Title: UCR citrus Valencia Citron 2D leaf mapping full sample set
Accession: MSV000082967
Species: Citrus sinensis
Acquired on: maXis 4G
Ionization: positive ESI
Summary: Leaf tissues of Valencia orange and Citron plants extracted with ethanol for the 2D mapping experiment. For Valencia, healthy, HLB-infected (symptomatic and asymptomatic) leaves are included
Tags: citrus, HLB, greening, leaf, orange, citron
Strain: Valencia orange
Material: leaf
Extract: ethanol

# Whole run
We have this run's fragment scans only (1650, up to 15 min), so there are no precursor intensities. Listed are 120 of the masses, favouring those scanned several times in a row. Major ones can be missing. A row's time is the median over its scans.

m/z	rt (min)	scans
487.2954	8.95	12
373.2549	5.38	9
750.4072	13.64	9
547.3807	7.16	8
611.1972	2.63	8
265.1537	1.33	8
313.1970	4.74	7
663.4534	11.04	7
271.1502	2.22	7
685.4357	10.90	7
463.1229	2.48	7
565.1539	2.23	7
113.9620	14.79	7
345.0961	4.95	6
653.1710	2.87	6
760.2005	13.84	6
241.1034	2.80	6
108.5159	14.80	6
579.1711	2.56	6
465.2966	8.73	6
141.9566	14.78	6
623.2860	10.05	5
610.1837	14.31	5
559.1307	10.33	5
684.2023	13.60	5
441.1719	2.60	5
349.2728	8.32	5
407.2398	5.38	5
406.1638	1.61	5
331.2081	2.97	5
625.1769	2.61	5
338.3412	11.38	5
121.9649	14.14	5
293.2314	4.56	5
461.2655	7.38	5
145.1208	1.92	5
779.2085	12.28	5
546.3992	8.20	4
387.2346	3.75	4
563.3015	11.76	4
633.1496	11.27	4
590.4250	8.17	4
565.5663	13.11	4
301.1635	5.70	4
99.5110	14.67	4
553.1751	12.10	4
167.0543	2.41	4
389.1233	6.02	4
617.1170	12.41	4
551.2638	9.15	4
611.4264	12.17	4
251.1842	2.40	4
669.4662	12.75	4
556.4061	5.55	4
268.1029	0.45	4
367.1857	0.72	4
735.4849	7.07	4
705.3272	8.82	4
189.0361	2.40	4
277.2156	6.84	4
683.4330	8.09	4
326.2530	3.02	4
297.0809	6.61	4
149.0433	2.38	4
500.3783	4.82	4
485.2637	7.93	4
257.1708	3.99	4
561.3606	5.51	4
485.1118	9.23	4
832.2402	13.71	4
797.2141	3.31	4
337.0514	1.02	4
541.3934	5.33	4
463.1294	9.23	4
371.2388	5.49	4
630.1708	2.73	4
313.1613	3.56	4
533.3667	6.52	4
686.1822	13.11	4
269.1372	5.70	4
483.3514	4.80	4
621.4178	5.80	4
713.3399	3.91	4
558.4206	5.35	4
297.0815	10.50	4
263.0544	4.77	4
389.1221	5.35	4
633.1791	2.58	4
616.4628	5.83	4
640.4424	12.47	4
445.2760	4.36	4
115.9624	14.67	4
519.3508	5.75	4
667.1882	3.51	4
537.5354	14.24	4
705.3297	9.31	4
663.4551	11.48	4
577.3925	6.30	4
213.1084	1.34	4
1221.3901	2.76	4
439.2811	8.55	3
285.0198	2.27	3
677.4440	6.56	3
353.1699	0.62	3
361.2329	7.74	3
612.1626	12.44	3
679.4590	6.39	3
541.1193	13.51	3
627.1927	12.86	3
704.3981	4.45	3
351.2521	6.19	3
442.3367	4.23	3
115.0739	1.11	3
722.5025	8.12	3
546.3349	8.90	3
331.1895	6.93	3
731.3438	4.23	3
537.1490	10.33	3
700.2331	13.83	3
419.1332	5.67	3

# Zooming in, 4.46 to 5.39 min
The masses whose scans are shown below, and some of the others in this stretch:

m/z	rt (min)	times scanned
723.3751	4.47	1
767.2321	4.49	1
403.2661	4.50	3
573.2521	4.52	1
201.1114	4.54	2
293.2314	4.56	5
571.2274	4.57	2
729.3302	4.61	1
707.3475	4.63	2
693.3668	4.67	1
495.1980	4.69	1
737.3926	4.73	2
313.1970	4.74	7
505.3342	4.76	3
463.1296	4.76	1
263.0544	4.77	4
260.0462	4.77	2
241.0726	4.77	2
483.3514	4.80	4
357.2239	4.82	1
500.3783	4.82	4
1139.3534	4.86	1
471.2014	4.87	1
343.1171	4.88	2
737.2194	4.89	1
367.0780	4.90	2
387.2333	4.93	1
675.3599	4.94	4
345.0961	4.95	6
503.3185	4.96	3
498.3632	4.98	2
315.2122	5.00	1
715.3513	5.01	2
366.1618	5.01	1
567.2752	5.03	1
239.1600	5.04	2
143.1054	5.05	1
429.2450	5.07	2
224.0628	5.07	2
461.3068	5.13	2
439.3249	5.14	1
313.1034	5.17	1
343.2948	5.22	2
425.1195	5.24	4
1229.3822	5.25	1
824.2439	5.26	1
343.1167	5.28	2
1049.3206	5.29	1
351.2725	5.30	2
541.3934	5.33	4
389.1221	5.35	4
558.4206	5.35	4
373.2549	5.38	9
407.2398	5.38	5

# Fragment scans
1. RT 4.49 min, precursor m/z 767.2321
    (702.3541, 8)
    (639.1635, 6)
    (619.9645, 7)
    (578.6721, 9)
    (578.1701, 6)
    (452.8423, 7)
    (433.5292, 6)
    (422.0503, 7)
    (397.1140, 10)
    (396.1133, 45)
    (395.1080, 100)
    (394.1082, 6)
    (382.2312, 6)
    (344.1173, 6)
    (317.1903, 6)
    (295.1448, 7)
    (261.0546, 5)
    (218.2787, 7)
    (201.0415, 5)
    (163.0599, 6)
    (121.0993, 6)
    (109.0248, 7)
Tentative composition C40H40NaO14+. This scan alone may not settle the call. Estimated probability 0.77.
Assigned peaks:
  m/z 395.1080 C20H20NaO7+
  m/z 317.1903 C23H25O+
  m/z 261.0546 C17H9O3+
  m/z 163.0599 C6H11O5+
  m/z 109.0248 C4H6NaO2+

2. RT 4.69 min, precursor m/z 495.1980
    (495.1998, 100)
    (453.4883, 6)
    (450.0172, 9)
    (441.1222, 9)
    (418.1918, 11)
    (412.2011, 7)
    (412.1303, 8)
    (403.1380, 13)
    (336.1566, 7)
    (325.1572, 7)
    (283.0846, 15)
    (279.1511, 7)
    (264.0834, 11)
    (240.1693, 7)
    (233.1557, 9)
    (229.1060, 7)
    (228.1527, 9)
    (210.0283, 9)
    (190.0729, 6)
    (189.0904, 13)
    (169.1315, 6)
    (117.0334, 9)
Tentative composition C26H32NaO8+. Another ion of the same compound would help confirm this.

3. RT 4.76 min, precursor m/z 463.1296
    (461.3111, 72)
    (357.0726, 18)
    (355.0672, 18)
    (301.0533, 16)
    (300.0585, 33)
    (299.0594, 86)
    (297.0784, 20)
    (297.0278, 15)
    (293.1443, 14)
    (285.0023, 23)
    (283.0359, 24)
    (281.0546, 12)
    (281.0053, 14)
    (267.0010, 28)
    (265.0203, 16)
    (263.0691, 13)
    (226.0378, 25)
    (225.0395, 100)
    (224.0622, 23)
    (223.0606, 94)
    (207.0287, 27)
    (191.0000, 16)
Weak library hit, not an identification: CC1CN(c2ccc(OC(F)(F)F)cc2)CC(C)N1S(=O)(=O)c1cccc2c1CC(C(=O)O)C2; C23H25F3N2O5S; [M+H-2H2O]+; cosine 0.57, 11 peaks. Formula: undetermined.

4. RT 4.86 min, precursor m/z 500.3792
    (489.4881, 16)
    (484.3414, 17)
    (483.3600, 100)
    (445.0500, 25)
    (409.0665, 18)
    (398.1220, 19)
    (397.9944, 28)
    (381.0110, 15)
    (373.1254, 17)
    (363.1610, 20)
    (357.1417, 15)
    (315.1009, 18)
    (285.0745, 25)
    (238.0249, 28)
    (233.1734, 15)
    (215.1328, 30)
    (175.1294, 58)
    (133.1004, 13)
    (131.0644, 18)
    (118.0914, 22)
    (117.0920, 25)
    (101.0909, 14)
Tentative composition C24H54NO9+. This scan alone may not settle the call. Some main peaks are unassigned, so the spectrum may be mixed.

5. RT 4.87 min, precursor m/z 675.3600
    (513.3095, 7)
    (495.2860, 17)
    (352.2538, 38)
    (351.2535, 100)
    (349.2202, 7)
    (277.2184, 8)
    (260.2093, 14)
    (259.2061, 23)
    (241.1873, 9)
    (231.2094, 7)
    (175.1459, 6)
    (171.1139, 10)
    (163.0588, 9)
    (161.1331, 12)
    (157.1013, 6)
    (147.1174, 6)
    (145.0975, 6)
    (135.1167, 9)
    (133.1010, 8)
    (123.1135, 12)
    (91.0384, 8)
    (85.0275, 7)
Tentative composition C33H55O14+. This scan alone may not settle the call. Estimated probability 0.79.
Assigned peaks:
  m/z 351.2535 C21H35O4+
  m/z 349.2202 C17H33O7+
  m/z 259.2061 C18H27O+
  m/z 231.2094 C17H27+
  m/z 163.0588 C6H11O5+
  m/z 157.1013 C12H13+
  m/z 135.1167 C10H15+
  m/z 133.1010 C10H13+
  m/z 91.0384 C3H7O3+
  m/z 85.0275 C4H5O2+

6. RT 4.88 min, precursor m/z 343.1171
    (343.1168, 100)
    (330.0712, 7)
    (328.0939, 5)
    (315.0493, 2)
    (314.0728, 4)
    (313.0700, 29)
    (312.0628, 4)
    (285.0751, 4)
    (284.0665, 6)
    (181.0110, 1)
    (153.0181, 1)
Likely 6-Demethoxytangeretin, COc1ccc(-c2cc(=O)c3c(OC)cc(OC)c(OC)c3o2)cc1 or a close isomer (C19H18O6, [M+H]+). Estimated probability 0.87.
Assigned peaks:
  m/z 343.1168 C19H19O6+ (precursor)
  m/z 328.0939 C18H16O6+•
  m/z 313.0700 C17H13O6+ (loss of C2H6)
  m/z 285.0751 C16H13O5+ (loss of C3H6O)
  m/z 284.0665 C16H12O5+•
  m/z 153.0181 C7H5O4+ (loss of C12H14O2)
Structure candidates for C19H18O6 [M+H]+, most likely first:
  6-Demethoxytangeretin, COc1ccc(-c2cc(=O)c3c(OC)cc(OC)c(OC)c3o2)cc1 (0.24)
  Scutellarein tetramethyl ether, COc1ccc(-c2cc(=O)c3c(OC)c(OC)c(OC)cc3o2)cc1 (0.11)
  COc1ccc(-c2coc3c(OC)c(OC)cc(OC)c3c2=O)cc1 (0.04)
  other (0.61)

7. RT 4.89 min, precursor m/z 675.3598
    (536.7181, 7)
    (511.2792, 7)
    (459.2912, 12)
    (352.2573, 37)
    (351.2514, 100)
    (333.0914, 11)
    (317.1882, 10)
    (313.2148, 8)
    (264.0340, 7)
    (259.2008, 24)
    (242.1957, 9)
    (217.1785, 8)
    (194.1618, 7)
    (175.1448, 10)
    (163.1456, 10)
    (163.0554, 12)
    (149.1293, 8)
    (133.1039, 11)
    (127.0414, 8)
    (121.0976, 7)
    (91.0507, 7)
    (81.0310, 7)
Tentative composition C33H55O14+. This scan alone may not settle the call.

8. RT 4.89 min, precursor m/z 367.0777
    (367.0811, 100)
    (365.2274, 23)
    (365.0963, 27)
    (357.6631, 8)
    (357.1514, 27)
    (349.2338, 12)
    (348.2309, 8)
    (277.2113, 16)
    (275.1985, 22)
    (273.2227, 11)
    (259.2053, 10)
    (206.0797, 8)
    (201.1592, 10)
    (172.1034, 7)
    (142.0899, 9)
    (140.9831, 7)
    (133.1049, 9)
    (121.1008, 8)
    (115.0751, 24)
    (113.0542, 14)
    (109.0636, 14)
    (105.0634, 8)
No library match. Formula: undetermined. Small ions: 121.1008 C9H13+, 115.0751 C6H11O2+.

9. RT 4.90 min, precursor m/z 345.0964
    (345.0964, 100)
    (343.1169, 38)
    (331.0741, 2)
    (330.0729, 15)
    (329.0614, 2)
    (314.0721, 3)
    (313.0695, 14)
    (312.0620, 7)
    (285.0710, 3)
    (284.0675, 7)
Ion formula C18H17O7+; adduct and structure open. Estimated probability 1.00. Likely class: Flavonoids.
Assigned peaks:
  m/z 345.0964 C18H17O7+ (precursor)
  m/z 330.0729 C17H14O7+•
  m/z 313.0695 C17H13O6+ (loss of CH4O)
  m/z 312.0620 C17H12O6+•
  m/z 284.0675 C16H12O5+•

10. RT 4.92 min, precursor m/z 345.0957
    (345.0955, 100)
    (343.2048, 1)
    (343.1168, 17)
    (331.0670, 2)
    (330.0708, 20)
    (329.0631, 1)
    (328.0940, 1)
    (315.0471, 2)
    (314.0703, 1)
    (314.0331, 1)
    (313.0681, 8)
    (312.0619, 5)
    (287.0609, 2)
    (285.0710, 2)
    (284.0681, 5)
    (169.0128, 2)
Tentatively Eupatorin, COc1ccc(-c2cc(=O)c3c(O)c(OC)c(OC)cc3o2)cc1O (C18H16O7, [M+H]+). Estimated probability 0.58.
Assigned peaks:
  m/z 345.0955 C18H17O7+ (precursor)
  m/z 330.0708 C17H14O7+•
  m/z 329.0631 C17H13O7+ (loss of CH4)
  m/z 312.0619 C17H12O6+•
  m/z 284.0681 C16H12O5+•
  m/z 169.0128 C7H5O5+ (loss of C11H12O2)
Structure candidates for C18H16O7 [M+H]+, most likely first:
  Eupatorin, COc1ccc(-c2cc(=O)c3c(O)c(OC)c(OC)cc3o2)cc1O (0.58)
  Cirsilineol, COc1cc(-c2cc(=O)c3c(O)c(OC)c(OC)cc3o2)ccc1O (0.09)
  other (0.33)

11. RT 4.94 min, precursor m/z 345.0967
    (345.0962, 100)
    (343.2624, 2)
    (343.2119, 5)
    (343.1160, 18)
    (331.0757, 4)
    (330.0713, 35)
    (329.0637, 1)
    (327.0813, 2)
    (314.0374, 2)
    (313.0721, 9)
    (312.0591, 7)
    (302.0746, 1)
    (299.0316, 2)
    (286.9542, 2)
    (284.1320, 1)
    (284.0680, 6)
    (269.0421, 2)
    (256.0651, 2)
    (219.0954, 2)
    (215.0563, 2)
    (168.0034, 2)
Likely formula C18H16O7 ([M+H]+, ion C18H17O7+).

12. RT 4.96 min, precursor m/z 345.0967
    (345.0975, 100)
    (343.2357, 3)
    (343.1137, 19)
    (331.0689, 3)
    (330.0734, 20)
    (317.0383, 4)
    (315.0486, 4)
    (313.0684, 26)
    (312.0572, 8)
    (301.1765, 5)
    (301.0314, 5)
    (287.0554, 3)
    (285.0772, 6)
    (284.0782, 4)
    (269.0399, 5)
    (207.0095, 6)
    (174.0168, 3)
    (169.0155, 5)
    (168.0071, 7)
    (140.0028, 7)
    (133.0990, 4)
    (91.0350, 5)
Ion formula C18H17O7+; adduct and structure open.

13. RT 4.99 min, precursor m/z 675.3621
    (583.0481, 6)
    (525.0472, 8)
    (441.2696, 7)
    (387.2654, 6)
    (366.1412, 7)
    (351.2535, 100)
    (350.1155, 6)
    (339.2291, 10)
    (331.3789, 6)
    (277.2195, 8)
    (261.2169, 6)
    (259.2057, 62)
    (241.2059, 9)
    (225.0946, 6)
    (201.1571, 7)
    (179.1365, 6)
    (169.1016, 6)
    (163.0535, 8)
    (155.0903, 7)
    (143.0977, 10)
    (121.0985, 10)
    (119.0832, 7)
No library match. Formula: undetermined.

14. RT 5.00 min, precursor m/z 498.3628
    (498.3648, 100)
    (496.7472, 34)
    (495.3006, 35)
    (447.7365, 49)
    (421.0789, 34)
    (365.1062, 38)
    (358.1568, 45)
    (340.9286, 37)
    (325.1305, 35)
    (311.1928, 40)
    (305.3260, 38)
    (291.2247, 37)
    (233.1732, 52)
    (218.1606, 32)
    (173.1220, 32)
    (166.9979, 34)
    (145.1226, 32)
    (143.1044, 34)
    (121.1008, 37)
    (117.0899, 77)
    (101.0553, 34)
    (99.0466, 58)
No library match. Formula: undetermined. Small ions: 145.1226 C8H17O2+, 121.1008 C9H13+.

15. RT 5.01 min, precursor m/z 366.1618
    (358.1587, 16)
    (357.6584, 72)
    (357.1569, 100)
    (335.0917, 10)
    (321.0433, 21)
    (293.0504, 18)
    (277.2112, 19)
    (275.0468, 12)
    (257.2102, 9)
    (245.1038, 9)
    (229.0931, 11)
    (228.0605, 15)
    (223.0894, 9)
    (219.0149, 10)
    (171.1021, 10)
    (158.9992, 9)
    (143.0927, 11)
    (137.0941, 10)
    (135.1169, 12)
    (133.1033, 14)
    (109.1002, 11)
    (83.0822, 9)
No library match. Formula: undetermined. Small ions: 135.1169 C10H15+, 109.1002 C8H13+.

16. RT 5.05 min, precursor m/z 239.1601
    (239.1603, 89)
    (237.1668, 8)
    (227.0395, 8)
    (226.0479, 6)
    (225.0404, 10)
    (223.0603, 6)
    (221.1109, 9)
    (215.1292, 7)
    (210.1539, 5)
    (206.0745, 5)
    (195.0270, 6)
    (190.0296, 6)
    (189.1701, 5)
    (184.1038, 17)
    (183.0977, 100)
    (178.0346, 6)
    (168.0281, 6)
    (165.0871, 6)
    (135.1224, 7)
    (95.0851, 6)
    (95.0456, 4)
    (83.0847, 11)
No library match. Formula: undetermined. Neutral losses: C4H8 to 183.0977. Small ions: 83.0847 C6H11+.

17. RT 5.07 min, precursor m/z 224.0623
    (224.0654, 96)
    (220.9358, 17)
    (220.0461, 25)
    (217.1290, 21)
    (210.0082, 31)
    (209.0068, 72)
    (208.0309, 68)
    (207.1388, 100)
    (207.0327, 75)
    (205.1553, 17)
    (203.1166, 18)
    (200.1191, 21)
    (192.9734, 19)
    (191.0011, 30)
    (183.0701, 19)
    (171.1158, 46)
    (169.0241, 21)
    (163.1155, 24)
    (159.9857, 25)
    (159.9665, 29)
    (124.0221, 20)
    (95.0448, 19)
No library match. Formula: undetermined.

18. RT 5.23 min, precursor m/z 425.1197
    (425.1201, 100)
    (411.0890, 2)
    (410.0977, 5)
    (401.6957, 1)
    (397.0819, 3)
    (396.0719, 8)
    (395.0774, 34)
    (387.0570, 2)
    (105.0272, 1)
Ion formula C21H22NaO8+; adduct and structure open. This scan alone may not settle the call.

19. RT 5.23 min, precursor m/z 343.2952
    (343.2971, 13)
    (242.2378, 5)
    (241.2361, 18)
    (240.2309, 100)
Ion formula C19H39N2O3+; adduct and structure open. This scan alone may not settle the call. Estimated probability 0.97.
Assigned peaks:
  m/z 343.2971 C19H39N2O3+ (precursor)
  m/z 240.2309 C15H30NO+ (loss of C4H9NO2)

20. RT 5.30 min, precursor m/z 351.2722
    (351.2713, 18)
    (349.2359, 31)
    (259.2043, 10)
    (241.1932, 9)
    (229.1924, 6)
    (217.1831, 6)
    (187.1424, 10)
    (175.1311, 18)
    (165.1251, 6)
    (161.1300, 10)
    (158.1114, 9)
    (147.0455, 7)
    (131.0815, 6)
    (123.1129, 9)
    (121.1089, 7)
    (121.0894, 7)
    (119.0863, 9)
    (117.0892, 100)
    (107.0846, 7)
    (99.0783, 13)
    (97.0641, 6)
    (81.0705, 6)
Tentative composition C18H39O6+. This scan alone may not settle the call. Some main peaks are unassigned, so the spectrum may be mixed.

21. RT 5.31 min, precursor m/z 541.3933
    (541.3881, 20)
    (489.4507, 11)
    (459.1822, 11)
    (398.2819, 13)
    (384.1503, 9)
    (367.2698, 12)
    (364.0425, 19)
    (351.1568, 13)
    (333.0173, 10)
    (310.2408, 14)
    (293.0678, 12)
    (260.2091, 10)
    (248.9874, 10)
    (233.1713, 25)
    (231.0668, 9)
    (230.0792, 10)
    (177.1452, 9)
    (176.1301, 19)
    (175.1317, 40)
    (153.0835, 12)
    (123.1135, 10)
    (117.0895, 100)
Ion formula C27H57O10+; adduct and structure open. Some main peaks are unassigned, so the spectrum may be mixed.

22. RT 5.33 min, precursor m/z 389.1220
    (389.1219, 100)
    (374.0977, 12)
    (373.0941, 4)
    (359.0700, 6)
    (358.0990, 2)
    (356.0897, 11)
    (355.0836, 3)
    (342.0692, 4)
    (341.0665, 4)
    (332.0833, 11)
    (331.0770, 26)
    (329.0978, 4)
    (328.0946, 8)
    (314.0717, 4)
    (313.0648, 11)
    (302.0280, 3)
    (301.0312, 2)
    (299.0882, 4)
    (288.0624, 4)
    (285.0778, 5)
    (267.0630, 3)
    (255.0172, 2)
Ion formula C20H21O8+; adduct and structure open. This scan alone may not settle the call.

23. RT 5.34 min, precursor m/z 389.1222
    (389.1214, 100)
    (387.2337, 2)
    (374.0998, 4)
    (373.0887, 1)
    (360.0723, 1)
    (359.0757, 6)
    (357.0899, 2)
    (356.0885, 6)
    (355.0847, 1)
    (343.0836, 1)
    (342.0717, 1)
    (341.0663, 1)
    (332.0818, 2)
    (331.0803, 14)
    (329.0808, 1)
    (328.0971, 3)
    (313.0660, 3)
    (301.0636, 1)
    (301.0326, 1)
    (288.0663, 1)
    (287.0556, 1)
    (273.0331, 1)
[M+H]+ of C20H20O8; a weak lead is Artemetin, COc1ccc(-c2oc3cc(OC)c(OC)c(O)c3c(=O)c2OC)cc1OC or something close to it. This scan alone may not settle the call. Estimated probability 0.52.
Assigned peaks:
  m/z 389.1214 C20H21O8+ (precursor)
  m/z 374.0998 C19H18O8+•
  m/z 359.0757 C18H15O8+ (loss of C2H6)
  m/z 356.0885 C19H16O7+•
  m/z 341.0663 C18H13O7+
  m/z 331.0803 C17H15O7+ (loss of C3H6O)
  m/z 301.0326 C15H9O7+ (loss of C5H12O)
  m/z 287.0556 C15H11O6+ (loss of C5H10O2)
Structure candidates for C20H20O8 [M+H]+, most likely first:
  Artemetin, COc1ccc(-c2oc3cc(OC)c(OC)c(O)c3c(=O)c2OC)cc1OC (0.24)
  8-C-Methylquercetagetin 3,6,7,4'-tetramethyl ether, COc1ccc(-c2oc3c(C)c(OC)c(OC)c(O)c3c(=O)c2OC)cc1O (0.04)
  5-Demethylnobiletin, COc1ccc(-c2cc(=O)c3c(O)c(OC)c(OC)c(OC)c3o2)cc1OC (0.04)
  other (0.68)

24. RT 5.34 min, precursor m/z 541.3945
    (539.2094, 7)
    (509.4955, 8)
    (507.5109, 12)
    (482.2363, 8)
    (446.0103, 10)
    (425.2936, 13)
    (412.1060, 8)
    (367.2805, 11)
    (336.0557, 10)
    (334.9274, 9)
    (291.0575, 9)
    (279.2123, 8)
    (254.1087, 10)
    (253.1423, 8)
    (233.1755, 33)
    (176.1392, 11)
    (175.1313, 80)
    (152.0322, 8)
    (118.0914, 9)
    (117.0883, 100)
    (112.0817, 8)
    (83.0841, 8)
Ion formula C27H57O10+; adduct and structure open.

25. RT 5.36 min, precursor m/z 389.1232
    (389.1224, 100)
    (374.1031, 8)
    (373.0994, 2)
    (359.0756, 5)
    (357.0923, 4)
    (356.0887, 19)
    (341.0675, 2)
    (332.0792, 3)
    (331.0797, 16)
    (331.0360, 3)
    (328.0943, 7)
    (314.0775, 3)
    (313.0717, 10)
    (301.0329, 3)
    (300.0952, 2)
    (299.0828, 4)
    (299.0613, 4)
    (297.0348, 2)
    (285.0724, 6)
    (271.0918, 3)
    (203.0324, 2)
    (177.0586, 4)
[M+H]+ of C20H20O8; a weak lead is Artemetin, COc1ccc(-c2oc3cc(OC)c(OC)c(O)c3c(=O)c2OC)cc1OC or something close to it.

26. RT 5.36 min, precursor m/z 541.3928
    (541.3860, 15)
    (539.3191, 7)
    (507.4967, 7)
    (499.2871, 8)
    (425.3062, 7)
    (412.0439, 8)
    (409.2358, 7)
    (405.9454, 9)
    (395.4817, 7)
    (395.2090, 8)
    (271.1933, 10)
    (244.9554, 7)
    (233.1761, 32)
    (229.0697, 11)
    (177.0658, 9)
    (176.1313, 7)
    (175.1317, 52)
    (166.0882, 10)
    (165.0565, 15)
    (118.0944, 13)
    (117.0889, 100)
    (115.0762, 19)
Ion formula C27H57O10+; adduct and structure open.

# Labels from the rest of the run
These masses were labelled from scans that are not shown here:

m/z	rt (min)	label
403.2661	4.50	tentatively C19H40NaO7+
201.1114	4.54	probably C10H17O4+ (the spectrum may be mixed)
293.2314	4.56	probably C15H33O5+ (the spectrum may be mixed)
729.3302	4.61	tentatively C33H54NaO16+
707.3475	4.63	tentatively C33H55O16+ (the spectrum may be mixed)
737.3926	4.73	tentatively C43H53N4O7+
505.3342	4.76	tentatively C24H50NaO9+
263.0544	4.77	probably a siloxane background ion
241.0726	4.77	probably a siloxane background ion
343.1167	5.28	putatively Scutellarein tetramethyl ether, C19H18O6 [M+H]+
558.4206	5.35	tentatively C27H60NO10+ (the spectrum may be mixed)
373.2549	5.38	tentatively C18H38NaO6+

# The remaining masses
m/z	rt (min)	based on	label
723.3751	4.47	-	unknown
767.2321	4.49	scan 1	tentatively C40H40NaO14+
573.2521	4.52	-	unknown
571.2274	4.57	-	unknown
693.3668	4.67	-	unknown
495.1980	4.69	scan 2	tentatively C26H32NaO8+
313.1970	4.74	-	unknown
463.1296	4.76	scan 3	unknown
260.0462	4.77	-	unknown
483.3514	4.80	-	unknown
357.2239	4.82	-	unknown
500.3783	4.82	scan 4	tentatively C24H54NO9+ (the spectrum may be mixed)
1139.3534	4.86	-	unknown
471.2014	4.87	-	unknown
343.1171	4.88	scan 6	likely 6-Demethoxytangeretin or an isomer, C19H18O6 [M+H]+
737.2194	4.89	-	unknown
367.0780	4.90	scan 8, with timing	probably [M+Na]+ of the molecule that gives 345.0961 (tentatively Eupatorin)
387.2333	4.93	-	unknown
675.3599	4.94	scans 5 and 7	tentatively C33H55O14+
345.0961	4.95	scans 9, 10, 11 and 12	tentatively Eupatorin, C18H16O7 [M+H]+
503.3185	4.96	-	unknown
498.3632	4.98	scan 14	unknown
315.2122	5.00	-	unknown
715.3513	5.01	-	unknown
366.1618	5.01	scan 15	unknown
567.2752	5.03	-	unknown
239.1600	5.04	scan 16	unknown
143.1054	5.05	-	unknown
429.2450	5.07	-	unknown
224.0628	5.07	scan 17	unknown
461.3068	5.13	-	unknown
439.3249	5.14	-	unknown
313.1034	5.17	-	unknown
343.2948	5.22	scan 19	probably C19H39N2O3+
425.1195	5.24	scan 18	probably C21H22NaO8+
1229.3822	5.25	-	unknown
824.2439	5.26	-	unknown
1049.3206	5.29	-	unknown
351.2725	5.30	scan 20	tentatively C18H39O6+ (the spectrum may be mixed)
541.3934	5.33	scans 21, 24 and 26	probably C27H57O10+ (the spectrum may be mixed)
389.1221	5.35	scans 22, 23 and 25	tentatively Artemetin or an isomer, C20H20O8 [M+H]+
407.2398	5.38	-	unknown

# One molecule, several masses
- At 4.95 min, 2 masses probably come from one molecule, tentatively Eupatorin (C18H16O7): 345.0961 [M+H]+ and 367.0780 [M+Na]+.